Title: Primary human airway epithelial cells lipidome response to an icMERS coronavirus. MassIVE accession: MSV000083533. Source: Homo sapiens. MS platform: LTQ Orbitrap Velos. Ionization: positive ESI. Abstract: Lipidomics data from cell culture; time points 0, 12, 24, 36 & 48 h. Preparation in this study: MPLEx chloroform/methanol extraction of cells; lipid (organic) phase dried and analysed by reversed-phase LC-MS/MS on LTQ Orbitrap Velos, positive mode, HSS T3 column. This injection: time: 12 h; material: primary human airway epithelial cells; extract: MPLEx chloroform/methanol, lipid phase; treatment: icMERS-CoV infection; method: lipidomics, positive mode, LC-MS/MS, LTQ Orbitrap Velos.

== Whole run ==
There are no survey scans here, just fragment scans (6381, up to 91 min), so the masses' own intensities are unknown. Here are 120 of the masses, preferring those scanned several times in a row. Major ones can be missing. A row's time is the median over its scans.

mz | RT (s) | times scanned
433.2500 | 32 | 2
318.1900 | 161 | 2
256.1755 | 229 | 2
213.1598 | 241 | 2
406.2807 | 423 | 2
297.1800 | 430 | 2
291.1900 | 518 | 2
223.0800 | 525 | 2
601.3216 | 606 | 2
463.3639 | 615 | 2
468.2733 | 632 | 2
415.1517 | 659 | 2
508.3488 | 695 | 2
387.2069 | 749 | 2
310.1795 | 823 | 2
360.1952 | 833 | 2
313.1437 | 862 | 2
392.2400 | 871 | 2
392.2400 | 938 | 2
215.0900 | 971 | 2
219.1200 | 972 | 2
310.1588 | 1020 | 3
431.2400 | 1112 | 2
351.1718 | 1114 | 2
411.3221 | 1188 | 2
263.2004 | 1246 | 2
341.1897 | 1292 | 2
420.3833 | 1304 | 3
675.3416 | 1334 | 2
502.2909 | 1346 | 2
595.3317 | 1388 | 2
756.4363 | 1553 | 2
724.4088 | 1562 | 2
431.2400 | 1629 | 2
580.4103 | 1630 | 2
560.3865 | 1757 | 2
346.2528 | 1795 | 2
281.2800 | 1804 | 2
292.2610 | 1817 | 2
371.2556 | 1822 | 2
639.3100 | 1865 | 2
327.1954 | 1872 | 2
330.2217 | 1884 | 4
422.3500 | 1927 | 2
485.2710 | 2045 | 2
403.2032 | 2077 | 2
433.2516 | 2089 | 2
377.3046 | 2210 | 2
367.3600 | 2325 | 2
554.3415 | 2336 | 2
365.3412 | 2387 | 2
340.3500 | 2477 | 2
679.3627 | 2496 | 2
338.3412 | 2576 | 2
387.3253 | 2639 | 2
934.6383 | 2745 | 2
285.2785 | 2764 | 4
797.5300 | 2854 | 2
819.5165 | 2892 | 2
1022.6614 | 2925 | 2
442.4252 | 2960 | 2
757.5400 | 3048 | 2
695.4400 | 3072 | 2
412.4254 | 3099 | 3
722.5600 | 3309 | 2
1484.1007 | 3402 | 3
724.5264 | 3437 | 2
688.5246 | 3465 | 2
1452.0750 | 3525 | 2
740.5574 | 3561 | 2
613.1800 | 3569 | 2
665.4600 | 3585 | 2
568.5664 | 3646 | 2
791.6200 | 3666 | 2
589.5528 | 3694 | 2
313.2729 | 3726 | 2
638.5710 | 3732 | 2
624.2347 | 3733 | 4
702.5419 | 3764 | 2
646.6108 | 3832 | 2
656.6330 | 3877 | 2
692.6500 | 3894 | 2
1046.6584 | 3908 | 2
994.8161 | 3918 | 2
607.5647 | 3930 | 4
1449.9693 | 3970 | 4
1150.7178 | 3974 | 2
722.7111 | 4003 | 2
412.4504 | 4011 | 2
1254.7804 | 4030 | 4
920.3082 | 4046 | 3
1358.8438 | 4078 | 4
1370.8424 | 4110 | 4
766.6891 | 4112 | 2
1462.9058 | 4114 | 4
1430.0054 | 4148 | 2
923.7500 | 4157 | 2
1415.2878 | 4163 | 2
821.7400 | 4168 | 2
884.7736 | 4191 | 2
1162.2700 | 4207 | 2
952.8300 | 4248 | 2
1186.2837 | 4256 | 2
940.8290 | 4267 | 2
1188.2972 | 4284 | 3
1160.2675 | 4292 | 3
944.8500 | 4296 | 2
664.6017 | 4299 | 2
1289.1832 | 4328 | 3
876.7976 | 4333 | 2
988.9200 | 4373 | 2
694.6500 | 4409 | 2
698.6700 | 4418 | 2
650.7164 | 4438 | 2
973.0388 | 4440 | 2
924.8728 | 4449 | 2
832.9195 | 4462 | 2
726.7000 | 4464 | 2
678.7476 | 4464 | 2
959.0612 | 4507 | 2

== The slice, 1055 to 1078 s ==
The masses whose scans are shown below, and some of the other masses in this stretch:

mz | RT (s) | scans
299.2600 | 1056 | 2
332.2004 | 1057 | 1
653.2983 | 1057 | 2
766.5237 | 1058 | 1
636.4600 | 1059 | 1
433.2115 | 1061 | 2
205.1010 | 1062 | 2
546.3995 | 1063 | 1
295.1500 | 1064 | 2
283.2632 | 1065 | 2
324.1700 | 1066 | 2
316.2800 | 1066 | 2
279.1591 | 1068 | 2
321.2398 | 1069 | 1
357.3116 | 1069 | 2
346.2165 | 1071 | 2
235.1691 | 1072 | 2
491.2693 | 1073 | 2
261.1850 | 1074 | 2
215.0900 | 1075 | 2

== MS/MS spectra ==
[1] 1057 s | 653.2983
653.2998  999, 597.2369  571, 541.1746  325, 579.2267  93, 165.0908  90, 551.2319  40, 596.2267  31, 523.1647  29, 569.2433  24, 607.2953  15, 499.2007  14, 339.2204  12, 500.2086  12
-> Precursor loses C4H8 to 597.2369. Formula candidates: C40H42N2NaO5+, score 0.56; C35H46N2O8P+, score 0.09. Top candidate: [M+Na]+ of C40H42N2O5. Under C40H42N2NaO5+: peaks explained: 597.2369 C36H34N2NaO5+, 579.2267 C36H32N2NaO4+, 541.1746 C32H26N2NaO5+, 523.1647 C32H24N2NaO4+, 165.0908 C10H13O2+. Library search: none.

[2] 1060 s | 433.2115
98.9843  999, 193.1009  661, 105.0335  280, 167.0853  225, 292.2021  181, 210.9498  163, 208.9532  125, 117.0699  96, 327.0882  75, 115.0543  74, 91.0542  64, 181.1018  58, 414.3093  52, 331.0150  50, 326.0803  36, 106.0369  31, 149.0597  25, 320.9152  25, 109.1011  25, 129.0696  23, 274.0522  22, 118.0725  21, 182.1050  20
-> Low-mass fragments fit 117.0699 C9H9+, 115.0543 C9H7+, 91.0542 C7H7+. Formula: undetermined. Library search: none.

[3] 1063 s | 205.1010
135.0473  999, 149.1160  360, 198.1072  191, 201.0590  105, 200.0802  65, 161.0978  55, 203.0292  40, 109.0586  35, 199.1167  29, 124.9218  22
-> Ion formula probably C16H13+. This ion alone may not settle the call. Much of the strong signal is not assigned to this ion.

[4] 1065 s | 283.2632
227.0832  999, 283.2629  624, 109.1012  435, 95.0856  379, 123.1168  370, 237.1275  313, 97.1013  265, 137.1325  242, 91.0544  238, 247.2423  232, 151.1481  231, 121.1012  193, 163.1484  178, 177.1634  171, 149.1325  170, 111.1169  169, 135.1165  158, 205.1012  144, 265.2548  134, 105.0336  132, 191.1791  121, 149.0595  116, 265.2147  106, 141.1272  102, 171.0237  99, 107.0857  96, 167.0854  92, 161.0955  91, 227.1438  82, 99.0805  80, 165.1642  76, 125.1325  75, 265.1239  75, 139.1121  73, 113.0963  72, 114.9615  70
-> Ion C18H35O2+, likely [M+H]+ of C18H34O2; structure open. Confidence 0.74.
Fragment ions: m/z 91.0544 C7H7+; m/z 95.0856 C7H11+; m/z 97.1013 C7H13+; m/z 99.0805 C6H11O+; m/z 107.0857 C8H11+; m/z 109.1012 C8H13+; m/z 111.1169 C8H15+; m/z 113.0963 C7H13O+; m/z 121.1012 C9H13+; m/z 123.1168 C9H15+; m/z 125.1325 C9H17+; m/z 135.1165 C10H15+; m/z 137.1325 C10H17+; m/z 139.1121 C9H15O+; m/z 141.1272 C9H17O+; m/z 149.1325 C11H17+; m/z 151.1481 C11H19+; m/z 165.1642 C12H21+; m/z 247.2423 C18H31+ loss of 2 H2O; m/z 283.2629 C18H35O2+ (precursor)

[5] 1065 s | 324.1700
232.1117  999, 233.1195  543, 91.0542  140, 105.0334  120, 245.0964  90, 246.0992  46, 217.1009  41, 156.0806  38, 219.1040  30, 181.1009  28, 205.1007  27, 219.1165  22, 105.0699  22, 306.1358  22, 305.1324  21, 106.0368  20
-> Formula candidates: C19H22N3O2+, score 0.82. Top candidate: [M+H]+ of C19H21N3O2. Under C19H22N3O2+: assigned ions: 245.0964 C18H13O+, 232.1117 C17H14N+, 217.1009 C17H13+, 105.0334 C7H5O+, 91.0542 C7H7+. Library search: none.

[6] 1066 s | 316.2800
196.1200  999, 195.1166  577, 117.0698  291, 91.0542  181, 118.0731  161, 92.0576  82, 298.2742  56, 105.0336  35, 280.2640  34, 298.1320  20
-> Low-mass fragments fit 91.0542 C7H7+. Commonly read as 91.0542 (benzyl or tropylium), though other structures fit. Formula: undetermined. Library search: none.

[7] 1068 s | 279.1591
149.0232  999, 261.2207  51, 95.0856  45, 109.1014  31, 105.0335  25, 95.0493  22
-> Ion C16H23O4+, likely [M+H]+ of C16H22O4; structure open. Confidence 0.97. Likely class: Benzene and substituted derivatives.
Fragment ions: m/z 95.0856 C7H11+; m/z 149.0232 C8H5O3+

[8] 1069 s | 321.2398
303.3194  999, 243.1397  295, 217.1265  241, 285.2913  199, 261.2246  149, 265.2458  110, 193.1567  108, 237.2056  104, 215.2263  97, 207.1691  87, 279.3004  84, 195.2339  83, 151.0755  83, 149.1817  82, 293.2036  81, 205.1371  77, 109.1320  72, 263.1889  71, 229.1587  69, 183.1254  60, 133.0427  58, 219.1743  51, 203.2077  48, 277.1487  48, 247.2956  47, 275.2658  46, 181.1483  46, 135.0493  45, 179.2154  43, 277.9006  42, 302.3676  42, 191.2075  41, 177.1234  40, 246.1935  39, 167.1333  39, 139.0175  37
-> Ion formula probably C18H34NaO3+. This ion alone may not settle the call.

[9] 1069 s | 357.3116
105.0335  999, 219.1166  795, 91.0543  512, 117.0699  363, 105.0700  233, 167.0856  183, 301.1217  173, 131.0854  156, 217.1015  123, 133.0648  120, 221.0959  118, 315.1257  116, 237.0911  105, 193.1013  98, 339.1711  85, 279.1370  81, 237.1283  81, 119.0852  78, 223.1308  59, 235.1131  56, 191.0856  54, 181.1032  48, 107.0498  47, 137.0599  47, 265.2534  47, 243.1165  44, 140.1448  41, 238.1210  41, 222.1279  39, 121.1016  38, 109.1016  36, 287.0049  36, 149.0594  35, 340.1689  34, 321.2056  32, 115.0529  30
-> Low-mass fragments fit 131.0854 C10H11+, 119.0852 C9H11+, 117.0699 C9H9+, 105.0700 C8H9+, 91.0543 C7H7+. Commonly read as 91.0543 (benzyl or tropylium), though other structures fit. Formula: undetermined. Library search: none.

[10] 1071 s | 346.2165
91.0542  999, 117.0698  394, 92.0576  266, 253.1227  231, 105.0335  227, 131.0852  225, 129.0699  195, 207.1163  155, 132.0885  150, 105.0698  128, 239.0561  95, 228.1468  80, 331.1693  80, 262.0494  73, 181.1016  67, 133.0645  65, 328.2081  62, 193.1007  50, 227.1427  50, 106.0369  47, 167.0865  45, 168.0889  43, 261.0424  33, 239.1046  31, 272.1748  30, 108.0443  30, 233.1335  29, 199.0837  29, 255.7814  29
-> Ion formula probably C24H28NO+. Confidence 0.63.
Fragment ions: m/z 91.0542 C7H7+; m/z 105.0335 C7H5O+; m/z 105.0698 C8H9+; m/z 117.0698 C9H9+; m/z 129.0699 C10H9+; m/z 131.0852 C10H11+; m/z 133.0645 C9H9O+; m/z 167.0865 C13H11+; m/z 181.1016 C14H13+; m/z 193.1007 C15H13+; m/z 207.1163 C16H15+; m/z 227.1427 C16H19O+

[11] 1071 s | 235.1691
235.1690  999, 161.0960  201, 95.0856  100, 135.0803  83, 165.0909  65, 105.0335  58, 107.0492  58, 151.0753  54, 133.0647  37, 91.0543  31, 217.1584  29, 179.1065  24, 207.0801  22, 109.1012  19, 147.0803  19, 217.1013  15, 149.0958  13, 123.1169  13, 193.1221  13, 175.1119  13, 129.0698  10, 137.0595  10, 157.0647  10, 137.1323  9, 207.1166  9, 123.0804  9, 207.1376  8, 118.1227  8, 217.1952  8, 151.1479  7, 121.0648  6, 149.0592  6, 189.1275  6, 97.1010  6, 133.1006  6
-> Composition C15H23O2+; not identified further. Confidence 1.00.
Fragment ions: m/z 91.0543 C7H7+; m/z 95.0856 C7H11+; m/z 105.0335 C7H5O+; m/z 107.0492 C7H7O+; m/z 109.1012 C8H13+; m/z 123.0804 C8H11O+; m/z 123.1169 C9H15+; m/z 129.0698 C10H9+; m/z 133.0647 C9H9O+; m/z 135.0803 C9H11O+; m/z 137.0595 C8H9O2+ loss of C7H14; m/z 137.1323 C10H17+ loss of C5H6O2; m/z 147.0803 C10H11O+ loss of C5H12O; m/z 149.0958 C10H13O+ loss of C5H10O; m/z 151.0753 C9H11O2+ loss of C6H12; m/z 161.0960 C11H13O+ loss of C4H10O; m/z 165.0909 C10H13O2+ loss of C5H10; m/z 175.1119 C12H15O+ loss of C3H8O; m/z 179.1065 C11H15O2+ loss of C4H8; m/z 193.1221 C12H17O2+ loss of C3H6; m/z 207.1376 C13H19O2+ loss of C2H4; m/z 217.1584 C15H21O+ loss of H2O; m/z 235.1690 C15H23O2+ (precursor)

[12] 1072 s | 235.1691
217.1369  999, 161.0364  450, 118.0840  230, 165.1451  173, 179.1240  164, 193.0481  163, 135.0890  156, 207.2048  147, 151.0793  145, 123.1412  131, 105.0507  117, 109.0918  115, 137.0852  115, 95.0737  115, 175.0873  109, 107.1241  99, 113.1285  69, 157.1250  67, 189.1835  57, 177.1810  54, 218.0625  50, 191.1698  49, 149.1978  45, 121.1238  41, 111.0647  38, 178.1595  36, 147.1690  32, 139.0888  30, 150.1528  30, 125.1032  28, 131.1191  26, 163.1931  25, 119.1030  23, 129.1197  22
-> Composition C15H23O2+; not identified further. A better scan would help confirm this. Much of the strong signal is not assigned to this ion.

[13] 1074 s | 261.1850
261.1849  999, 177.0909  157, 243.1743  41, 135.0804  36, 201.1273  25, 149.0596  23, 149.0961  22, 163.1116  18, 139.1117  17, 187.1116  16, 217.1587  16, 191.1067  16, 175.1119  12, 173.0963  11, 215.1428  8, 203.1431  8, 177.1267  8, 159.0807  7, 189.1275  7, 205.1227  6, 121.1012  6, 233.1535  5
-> Ion C17H25O2+, likely [M+H]+ of C17H24O2; structure open. Confidence 0.84.
Fragment ions: m/z 135.0804 C9H11O+; m/z 139.1117 C9H15O+; m/z 149.0596 C9H9O2+; m/z 149.0961 C10H13O+; m/z 159.0807 C11H11O+; m/z 163.1116 C11H15O+ loss of C6H10O; m/z 173.0963 C12H13O+ loss of C5H12O; m/z 175.1119 C12H15O+ loss of C5H10O; m/z 177.0909 C11H13O2+ loss of C6H12; m/z 177.1267 C12H17O+ loss of C5H8O; m/z 187.1116 C13H15O+ loss of C4H10O; m/z 189.1275 C13H17O+ loss of C4H8O; m/z 191.1067 C12H15O2+ loss of C5H10; m/z 201.1273 C14H17O+ loss of C3H8O; m/z 203.1431 C14H19O+ loss of C3H6O; m/z 215.1428 C15H19O+ loss of C2H6O; m/z 217.1587 C15H21O+ loss of C2H4O; m/z 243.1743 C17H23O+ loss of H2O; m/z 261.1849 C17H25O2+ (precursor)

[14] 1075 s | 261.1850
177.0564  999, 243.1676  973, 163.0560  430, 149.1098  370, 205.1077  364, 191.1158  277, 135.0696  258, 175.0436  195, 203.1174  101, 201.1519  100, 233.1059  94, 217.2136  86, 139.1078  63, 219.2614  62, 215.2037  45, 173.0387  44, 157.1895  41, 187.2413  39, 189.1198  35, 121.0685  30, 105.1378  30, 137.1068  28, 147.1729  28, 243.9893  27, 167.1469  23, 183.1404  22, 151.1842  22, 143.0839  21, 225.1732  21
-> Ion formula probably C17H25O2+. A better scan would help confirm this. Much of the strong signal is not assigned to this ion.

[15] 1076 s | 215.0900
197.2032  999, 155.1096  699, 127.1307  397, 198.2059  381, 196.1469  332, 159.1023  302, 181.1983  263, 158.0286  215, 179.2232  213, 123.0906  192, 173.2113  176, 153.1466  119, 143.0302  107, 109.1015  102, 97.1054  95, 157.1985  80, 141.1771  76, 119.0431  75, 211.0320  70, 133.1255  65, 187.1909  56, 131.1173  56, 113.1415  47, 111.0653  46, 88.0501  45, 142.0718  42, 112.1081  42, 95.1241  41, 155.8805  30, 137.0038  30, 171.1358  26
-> Low-mass fragments fit 159.1023 C8H15O3+, 109.1015 C8H13+. Formula: undetermined. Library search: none.

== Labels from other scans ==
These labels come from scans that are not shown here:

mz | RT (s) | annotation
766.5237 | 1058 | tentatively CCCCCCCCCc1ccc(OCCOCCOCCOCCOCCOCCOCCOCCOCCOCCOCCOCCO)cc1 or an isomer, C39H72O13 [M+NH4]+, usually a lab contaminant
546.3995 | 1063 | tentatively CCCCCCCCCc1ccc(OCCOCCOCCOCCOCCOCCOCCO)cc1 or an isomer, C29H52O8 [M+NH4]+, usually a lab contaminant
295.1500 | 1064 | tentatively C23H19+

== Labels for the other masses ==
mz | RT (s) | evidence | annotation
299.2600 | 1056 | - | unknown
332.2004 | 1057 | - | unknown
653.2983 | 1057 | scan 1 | unknown
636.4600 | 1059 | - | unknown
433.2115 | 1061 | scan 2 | unknown
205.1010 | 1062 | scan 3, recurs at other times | tentatively C16H13+ (the spectrum may be mixed) (perhaps background, or a peak's tail)
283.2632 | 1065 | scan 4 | probably C18H34O2 [M+H]+
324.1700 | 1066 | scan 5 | unknown
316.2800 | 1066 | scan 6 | unknown
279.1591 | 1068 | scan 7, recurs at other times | probably C16H22O4 [M+H]+ (perhaps background, or a peak's tail)
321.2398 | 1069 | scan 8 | tentatively C18H34NaO3+
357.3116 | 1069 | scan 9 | unknown
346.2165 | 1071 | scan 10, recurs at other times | tentatively C24H28NO+ (perhaps background, or a peak's tail)
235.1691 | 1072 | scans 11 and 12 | C15H23O2+
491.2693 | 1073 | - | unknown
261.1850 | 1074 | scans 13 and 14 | probably C17H24O2 [M+H]+
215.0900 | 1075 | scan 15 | unknown